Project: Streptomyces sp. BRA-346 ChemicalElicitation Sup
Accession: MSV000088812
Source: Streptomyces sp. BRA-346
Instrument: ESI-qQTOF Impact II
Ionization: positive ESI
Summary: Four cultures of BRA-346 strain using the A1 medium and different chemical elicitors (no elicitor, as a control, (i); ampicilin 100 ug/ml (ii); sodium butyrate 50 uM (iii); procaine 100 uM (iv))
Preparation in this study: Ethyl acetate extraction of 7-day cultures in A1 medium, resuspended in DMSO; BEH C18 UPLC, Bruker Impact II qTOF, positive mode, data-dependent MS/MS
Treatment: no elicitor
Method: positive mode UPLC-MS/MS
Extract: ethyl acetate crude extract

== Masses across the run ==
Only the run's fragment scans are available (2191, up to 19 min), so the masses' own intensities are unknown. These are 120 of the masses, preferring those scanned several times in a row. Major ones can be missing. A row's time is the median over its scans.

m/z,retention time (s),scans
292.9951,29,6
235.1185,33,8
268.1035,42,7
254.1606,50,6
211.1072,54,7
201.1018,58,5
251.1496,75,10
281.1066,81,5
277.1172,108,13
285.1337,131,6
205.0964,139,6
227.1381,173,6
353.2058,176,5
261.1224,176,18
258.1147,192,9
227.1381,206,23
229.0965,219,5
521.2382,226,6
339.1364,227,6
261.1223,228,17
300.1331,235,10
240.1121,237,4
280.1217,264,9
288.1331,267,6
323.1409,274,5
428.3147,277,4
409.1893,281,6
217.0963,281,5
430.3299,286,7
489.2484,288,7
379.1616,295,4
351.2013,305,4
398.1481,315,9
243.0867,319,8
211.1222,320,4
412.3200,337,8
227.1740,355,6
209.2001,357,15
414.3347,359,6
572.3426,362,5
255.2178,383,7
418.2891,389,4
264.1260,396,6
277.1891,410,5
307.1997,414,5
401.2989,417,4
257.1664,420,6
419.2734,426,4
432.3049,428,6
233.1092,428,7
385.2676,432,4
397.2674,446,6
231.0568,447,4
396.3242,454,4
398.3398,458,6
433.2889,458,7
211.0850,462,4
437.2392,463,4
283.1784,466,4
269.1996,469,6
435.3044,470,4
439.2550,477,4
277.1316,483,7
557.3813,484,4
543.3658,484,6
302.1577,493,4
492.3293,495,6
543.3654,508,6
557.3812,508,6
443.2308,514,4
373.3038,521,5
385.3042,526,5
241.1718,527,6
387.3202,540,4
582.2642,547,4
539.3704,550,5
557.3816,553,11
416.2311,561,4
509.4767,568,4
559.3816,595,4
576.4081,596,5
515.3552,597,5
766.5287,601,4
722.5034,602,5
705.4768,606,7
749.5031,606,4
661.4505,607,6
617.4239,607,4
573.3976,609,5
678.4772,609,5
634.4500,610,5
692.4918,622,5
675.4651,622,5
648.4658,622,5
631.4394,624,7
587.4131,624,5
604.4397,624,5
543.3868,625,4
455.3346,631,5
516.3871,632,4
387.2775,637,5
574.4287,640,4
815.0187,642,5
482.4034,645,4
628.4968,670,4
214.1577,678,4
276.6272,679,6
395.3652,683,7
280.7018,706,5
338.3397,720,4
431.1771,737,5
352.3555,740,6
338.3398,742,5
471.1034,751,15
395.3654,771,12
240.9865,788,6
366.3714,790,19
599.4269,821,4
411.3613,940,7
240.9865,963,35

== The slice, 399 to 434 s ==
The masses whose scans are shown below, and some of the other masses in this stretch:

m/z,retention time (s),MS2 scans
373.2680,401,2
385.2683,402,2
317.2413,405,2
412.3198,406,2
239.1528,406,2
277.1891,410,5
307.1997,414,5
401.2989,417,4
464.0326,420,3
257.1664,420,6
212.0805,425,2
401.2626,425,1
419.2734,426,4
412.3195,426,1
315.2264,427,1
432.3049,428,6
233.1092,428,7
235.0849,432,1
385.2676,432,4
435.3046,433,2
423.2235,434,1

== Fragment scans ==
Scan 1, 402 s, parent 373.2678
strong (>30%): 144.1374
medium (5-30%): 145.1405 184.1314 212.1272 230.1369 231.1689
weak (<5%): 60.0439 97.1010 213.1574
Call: C19H37N2O5+; most likely C19H36N2O5 as [M+H]+. No structure assigned.
Fragment ions: 231.1689 C11H23N2O3+ (loss of C8H14O2); 230.1369 C11H20NO4+ (loss of C8H17NO); 212.1272 C11H18NO3+ (loss of C8H19NO2); 184.1314 C10H18NO2+ (loss of C9H19NO3); 144.1374 C8H18NO+

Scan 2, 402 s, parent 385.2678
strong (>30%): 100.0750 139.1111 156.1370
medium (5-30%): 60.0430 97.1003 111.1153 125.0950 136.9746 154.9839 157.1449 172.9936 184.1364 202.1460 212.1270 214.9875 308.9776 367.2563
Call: Composition C20H37N2O5+; not identified further.
Fragment ions: 367.2563 C20H35N2O4+ (loss of H2O); 212.1270 C11H18NO3+ (loss of C9H19NO2); 156.1370 C9H18NO+; 139.1111 C9H15O+; 125.0950 C8H13O+; 100.0750 C5H10NO+; 97.1003 C7H13+

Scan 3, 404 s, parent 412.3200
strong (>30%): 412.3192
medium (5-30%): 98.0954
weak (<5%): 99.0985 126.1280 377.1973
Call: Composition C27H42NO2+; not identified further.
Fragment ions: 412.3192 C27H42NO2+ (precursor); 126.1280 C8H16N+; 98.0954 C6H12N+

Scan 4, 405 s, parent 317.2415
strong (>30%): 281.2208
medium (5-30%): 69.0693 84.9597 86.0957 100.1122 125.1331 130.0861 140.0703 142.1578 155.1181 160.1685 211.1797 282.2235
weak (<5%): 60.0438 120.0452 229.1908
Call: C16H33N2O4+; most likely C16H32N2O4 as [M+H]+. No structure assigned.
Fragment ions: 281.2208 C16H29N2O2+ (loss of 2 H2O); 211.1797 C12H23N2O+ (loss of C4H10O3); 160.1685 C9H22NO+ (loss of C7H11NO3); 155.1181 C8H15N2O+ (loss of C8H18O3); 142.1578 C9H20N+ (loss of C7H13NO4); 140.0703 C7H10NO2+; 130.0861 C6H12NO2+ (loss of C10H21NO2); 100.1122 C6H14N+; 86.0957 C5H12N+; 69.0693 C5H9+; 60.0438 C2H6NO+

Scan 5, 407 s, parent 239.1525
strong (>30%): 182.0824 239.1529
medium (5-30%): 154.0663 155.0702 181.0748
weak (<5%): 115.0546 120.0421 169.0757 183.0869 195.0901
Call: Composition C16H19N2+; not identified further.
Fragment ions: 239.1529 C16H19N2+ (precursor); 195.0901 C13H11N2+ (loss of C3H8); 182.0824 C12H10N2+•; 181.0748 C12H9N2+ (loss of C4H10); 169.0757 C11H9N2+ (loss of C5H10); 115.0546 C9H7+ (loss of C7H12N2)

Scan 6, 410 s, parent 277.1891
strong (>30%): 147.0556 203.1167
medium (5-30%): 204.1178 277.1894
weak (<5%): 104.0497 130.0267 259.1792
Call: C16H25N2O2+; most likely C16H24N2O2 as [M+H]+. No structure assigned.
Candidates for C16H24N2O2 [M+H]+, with the chance of each: CCCCN(CCCC)C(=N)c1ccccc1C(=O)O (in silico) (0.14); CCCCN(C=Nc1ccccc1C(=O)O)CCCC (in silico) (0.05); 3,3-dibutoxyisoindol-1-amine, CCCCOC1(OCCCC)N=C(N)c2ccccc21 (0.04); none of these (0.77)
Fragment ions: 277.1894 C16H25N2O2+ (precursor); 259.1792 C16H23N2O+ (loss of H2O); 203.1167 C12H15N2O+ (loss of C4H10O); 147.0556 C8H7N2O+ (loss of C8H18O)

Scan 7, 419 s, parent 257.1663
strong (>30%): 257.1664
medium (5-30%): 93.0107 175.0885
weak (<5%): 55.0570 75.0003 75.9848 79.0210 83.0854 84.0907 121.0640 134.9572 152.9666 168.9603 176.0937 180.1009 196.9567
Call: C13H25N2OS+; most likely C13H24N2OS as [M+H]+. No structure assigned.
Fragment ions: 257.1664 C13H25N2OS+ (precursor); 175.0885 C7H15N2OS+ (loss of C6H10); 121.0640 C8H9O+; 83.0854 C6H11+ (loss of C7H14N2OS); 79.0210 C2H7OS+ (loss of C11H18N2); 75.9848 CH2NOS+ (loss of C12H23N)

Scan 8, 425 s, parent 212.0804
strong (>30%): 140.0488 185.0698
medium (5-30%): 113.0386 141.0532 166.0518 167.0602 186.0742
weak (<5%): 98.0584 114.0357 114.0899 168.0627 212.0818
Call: C12H10N3O+; most likely C12H9N3O as [M+H]+. No structure assigned.
Candidates for C12H9N3O [M+H]+, with the chance of each: 9H-Pyrido[3,4-b]indole-1-carboxamide, NC(=O)c1nccc2c1[nH]c1ccccc12 (0.32); 9H-pyrido[3,4-b]indole-3-carboxamide, NC(=O)c1cc2c(cn1)[nH]c1ccccc12 (0.11); 1H-indeno[1,2-b]pyrazine-2-carboxamide, NC(=O)c1cnc2c3ccccc3cc-2[nH]1 (0.05); none of these (0.52)
Fragment ions: 212.0818 C12H10N3O+ (precursor); 185.0698 C11H9N2O+ (loss of HCN); 167.0602 C11H7N2+ (loss of CH3NO); 140.0488 C10H6N+ (loss of C2H4N2O); 113.0386 C9H5+ (loss of C3H5N3O)

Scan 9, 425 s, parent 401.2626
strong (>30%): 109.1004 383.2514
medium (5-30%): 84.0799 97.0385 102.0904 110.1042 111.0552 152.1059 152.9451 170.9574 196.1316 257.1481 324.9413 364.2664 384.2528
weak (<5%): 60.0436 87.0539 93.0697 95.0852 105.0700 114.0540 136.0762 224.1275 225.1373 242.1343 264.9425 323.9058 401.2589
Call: Composition C20H37N2O6+; not identified further.
Fragment ions: 401.2589 C20H37N2O6+ (precursor); 383.2514 C20H35N2O5+ (loss of H2O); 257.1481 C12H21N2O4+ (loss of C8H16O2); 196.1316 C11H18NO2+; 152.1059 C9H14NO+; 111.0552 C5H7N2O+; 109.1004 C8H13+; 102.0904 C5H12NO+; 97.0385 C4H5N2O+; 84.0799 C5H10N+

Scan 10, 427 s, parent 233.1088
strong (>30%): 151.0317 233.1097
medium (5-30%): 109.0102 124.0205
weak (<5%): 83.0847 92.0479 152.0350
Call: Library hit: N-Cyclohexyl-1,3-benzothiazol-2-amine; C13H16N2S; [M+H]+; c1ccc2sc(NC3CCCCC3)nc2c1. No standard was run, so an isomer is possible.
Fragment ions: 233.1097 C13H17N2S+ (precursor); 151.0317 C7H7N2S+ (piece *Nc1nc2ccccc2s1); 124.0205 C6H6NS+ (loss of C7H11N); 109.0102 C6H5S+ (loss of C7H12N2); 83.0847 C6H11+ (piece *C1CCCCC1)

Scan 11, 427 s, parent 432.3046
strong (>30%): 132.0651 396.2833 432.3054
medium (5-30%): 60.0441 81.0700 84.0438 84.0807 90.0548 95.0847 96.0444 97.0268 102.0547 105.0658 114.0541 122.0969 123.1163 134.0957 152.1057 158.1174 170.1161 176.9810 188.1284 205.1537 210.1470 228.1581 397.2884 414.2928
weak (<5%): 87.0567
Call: C21H42N3O6+; most likely C21H41N3O6 as [M+H]+. No structure assigned.
Fragment ions: 432.3054 C21H42N3O6+ (precursor); 414.2928 C21H40N3O5+ (loss of H2O); 396.2833 C21H38N3O4+ (loss of 2 H2O); 228.1581 C12H22NO3+; 210.1470 C12H20NO2+; 205.1537 C9H21N2O3+; 170.1161 C9H16NO2+; 158.1174 C8H16NO2+; 152.1057 C9H14NO+; 134.0957 C9H12N+; 132.0651 C5H10NO3+; 123.1163 C9H15+; 114.0541 C5H8NO2+; 105.0658 C3H9N2O2+; 102.0547 C4H8NO2+; 96.0444 C5H6NO+; 95.0847 C7H11+; 90.0548 C3H8NO2+; 84.0807 C5H10N+; 84.0438 C4H6NO+; 81.0700 C6H9+; 60.0441 C2H6NO+

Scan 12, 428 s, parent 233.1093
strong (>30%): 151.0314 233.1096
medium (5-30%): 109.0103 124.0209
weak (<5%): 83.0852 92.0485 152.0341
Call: N-Cyclohexyl-1,3-benzothiazol-2-amine, C13H16N2S, [M+H]+, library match (level 2). SMILES c1ccc2sc(NC3CCCCC3)nc2c1.
Fragment ions: 233.1096 C13H17N2S+ (precursor); 151.0314 C7H7N2S+ (piece *Nc1nc2ccccc2s1); 124.0209 C6H6NS+ (loss of C7H11N); 109.0103 C6H5S+ (loss of C7H12N2); 92.0485 C6H6N+ (loss of C7H11NS); 83.0852 C6H11+ (piece *C1CCCCC1)

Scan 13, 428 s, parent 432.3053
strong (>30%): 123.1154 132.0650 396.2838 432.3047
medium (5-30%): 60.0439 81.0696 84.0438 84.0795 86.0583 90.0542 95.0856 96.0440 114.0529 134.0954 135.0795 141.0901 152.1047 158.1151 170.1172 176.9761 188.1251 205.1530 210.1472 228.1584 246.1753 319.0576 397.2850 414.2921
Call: C21H42N3O6+; most likely C21H41N3O6 as [M+H]+. No structure assigned.
Fragment ions: 432.3047 C21H42N3O6+ (precursor); 414.2921 C21H40N3O5+ (loss of H2O); 396.2838 C21H38N3O4+ (loss of 2 H2O); 228.1584 C12H22NO3+; 210.1472 C12H20NO2+; 205.1530 C9H21N2O3+; 170.1172 C9H16NO2+; 141.0901 C8H13O2+; 135.0795 C9H11O+; 134.0954 C9H12N+; 132.0650 C5H10NO3+; 123.1154 C9H15+; 96.0440 C5H6NO+; 95.0856 C7H11+; 90.0542 C3H8NO2+; 84.0795 C5H10N+; 84.0438 C4H6NO+; 81.0696 C6H9+; 60.0439 C2H6NO+

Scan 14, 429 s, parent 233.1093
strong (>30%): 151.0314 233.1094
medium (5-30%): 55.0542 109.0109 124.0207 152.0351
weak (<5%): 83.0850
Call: C13H16N2S, seen as [M+H]+. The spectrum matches N-Cyclohexyl-1,3-benzothiazol-2-amine, c12ccccc1sc(NC1CCCCC1)n2 (MSI level 2).
Fragment ions: 233.1094 C13H17N2S+ (precursor); 151.0314 C7H7N2S+ (piece *Nc1nc2ccccc2s1); 124.0207 C6H6NS+ (loss of C7H11N); 109.0109 C6H5S+ (loss of C7H12N2); 83.0850 C6H11+ (piece *C1CCCCC1); 55.0542 C4H7+ (loss of C9H10N2S)

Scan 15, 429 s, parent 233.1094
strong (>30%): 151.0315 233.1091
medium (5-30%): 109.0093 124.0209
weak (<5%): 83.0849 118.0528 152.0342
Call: [M+H]+ of C13H16N2S, probably N-Cyclohexyl-1,3-benzothiazol-2-amine, c1ccc2sc(NC3CCCCC3)nc2c1.
Candidates for C13H16N2S [M+H]+, with the chance of each: N-Cyclohexyl-1,3-benzothiazol-2-amine, c1ccc2sc(NC3CCCCC3)nc2c1 (0.77); none of these (0.23)
Fragment ions: 233.1091 C13H17N2S+ (precursor); 151.0315 C7H7N2S+ (piece *Nc1nc2ccccc2s1); 124.0209 C6H6NS+ (loss of C7H11N); 109.0093 C6H5S+ (loss of C7H12N2)

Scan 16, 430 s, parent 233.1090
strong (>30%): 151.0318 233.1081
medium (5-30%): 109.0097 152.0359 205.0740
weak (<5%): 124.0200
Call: [M+H]+ of C13H16N2S, probably N-Cyclohexyl-1,3-benzothiazol-2-amine, c1ccc2sc(NC3CCCCC3)nc2c1.
Candidates for C13H16N2S [M+H]+, with the chance of each: N-Cyclohexyl-1,3-benzothiazol-2-amine, c1ccc2sc(NC3CCCCC3)nc2c1 (0.77); none of these (0.23)
Fragment ions: 233.1081 C13H17N2S+ (precursor); 151.0318 C7H7N2S+ (piece *Nc1nc2ccccc2s1); 109.0097 C6H5S+ (loss of C7H12N2)

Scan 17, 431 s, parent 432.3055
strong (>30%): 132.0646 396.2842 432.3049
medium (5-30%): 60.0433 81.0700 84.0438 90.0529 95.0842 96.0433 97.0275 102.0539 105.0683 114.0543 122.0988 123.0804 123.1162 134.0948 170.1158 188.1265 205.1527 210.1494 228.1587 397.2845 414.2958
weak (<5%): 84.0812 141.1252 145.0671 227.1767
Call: C21H42N3O6+; most likely C21H41N3O6 as [M+H]+. No structure assigned.
Fragment ions: 432.3049 C21H42N3O6+ (precursor); 414.2958 C21H40N3O5+ (loss of H2O); 396.2842 C21H38N3O4+ (loss of 2 H2O); 228.1587 C12H22NO3+; 205.1527 C9H21N2O3+; 188.1265 C9H18NO3+; 170.1158 C9H16NO2+; 134.0948 C9H12N+; 132.0646 C5H10NO3+; 123.1162 C9H15+; 123.0804 C8H11O+; 114.0543 C5H8NO2+; 102.0539 C4H8NO2+; 97.0275 C5H5O2+; 96.0433 C5H6NO+; 95.0842 C7H11+; 84.0812 C5H10N+; 84.0438 C4H6NO+; 81.0700 C6H9+; 60.0433 C2H6NO+

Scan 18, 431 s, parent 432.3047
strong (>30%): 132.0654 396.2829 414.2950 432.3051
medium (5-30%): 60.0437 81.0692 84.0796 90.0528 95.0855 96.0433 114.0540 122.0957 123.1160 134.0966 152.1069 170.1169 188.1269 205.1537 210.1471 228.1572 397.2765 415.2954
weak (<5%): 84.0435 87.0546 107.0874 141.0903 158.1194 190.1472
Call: C21H42N3O6+; most likely C21H41N3O6 as [M+H]+. No structure assigned.
Fragment ions: 432.3051 C21H42N3O6+ (precursor); 414.2950 C21H40N3O5+ (loss of H2O); 396.2829 C21H38N3O4+ (loss of 2 H2O); 228.1572 C12H22NO3+; 210.1471 C12H20NO2+; 205.1537 C9H21N2O3+; 188.1269 C9H18NO3+; 170.1169 C9H16NO2+; 152.1069 C9H14NO+; 141.0903 C8H13O2+; 134.0966 C9H12N+; 132.0654 C5H10NO3+; 123.1160 C9H15+; 122.0957 C8H12N+; 114.0540 C5H8NO2+; 96.0433 C5H6NO+; 95.0855 C7H11+; 87.0546 C3H7N2O+; 84.0796 C5H10N+; 84.0435 C4H6NO+; 81.0692 C6H9+; 60.0437 C2H6NO+

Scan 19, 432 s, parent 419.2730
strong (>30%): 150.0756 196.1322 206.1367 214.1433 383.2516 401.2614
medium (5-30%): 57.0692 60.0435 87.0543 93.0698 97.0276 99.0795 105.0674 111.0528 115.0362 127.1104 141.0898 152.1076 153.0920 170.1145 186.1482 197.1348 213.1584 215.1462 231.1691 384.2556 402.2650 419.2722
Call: Ion formula probably C20H39N2O7+.
Fragment ions: 419.2722 C20H39N2O7+ (precursor); 401.2614 C20H37N2O6+ (loss of H2O); 383.2516 C20H35N2O5+ (loss of 2 H2O); 231.1691 C11H23N2O3+ (loss of C9H16O4); 214.1433 C11H20NO3+; 213.1584 C11H21N2O2+; 206.1367 C9H20NO4+; 196.1322 C11H18NO2+; 186.1482 C10H20NO2+; 150.0756 C5H12NO4+; 141.0898 C8H13O2+; 127.1104 C8H15O+; 99.0795 C6H11O+; 97.0276 C5H5O2+; 93.0698 C7H9+; 87.0543 C3H7N2O+; 60.0435 C2H6NO+; 57.0692 C4H9+

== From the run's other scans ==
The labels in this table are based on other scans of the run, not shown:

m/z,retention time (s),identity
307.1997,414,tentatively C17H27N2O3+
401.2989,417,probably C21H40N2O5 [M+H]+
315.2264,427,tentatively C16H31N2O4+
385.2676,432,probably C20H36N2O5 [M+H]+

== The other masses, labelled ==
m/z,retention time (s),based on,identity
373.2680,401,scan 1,probably C19H36N2O5 [M+H]+
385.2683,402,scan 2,C20H37N2O5+
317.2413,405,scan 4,probably C16H32N2O4 [M+H]+
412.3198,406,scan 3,C27H42NO2+
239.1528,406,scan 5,C16H19N2+
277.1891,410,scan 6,probably C16H24N2O2 [M+H]+
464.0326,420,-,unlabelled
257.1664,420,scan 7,probably C13H24N2OS [M+H]+
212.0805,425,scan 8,probably C12H9N3O [M+H]+
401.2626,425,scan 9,C20H37N2O6+
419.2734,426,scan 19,tentatively C20H39N2O7+
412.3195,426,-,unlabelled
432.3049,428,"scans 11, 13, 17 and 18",probably C21H41N3O6 [M+H]+
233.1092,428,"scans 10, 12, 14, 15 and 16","putatively N-Cyclohexyl-1,3-benzothiazol-2-amine, C13H16N2S [M+H]+, usually a lab contaminant"
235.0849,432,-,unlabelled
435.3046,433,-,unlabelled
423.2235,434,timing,probably [M+K]+ of the molecule that gives 385.2676 (C20H36N2O5)

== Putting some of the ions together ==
- At 432 s, 2 masses probably come from one molecule, C20H36N2O5: 385.2676 [M+H]+ and 423.2235 [M+K]+.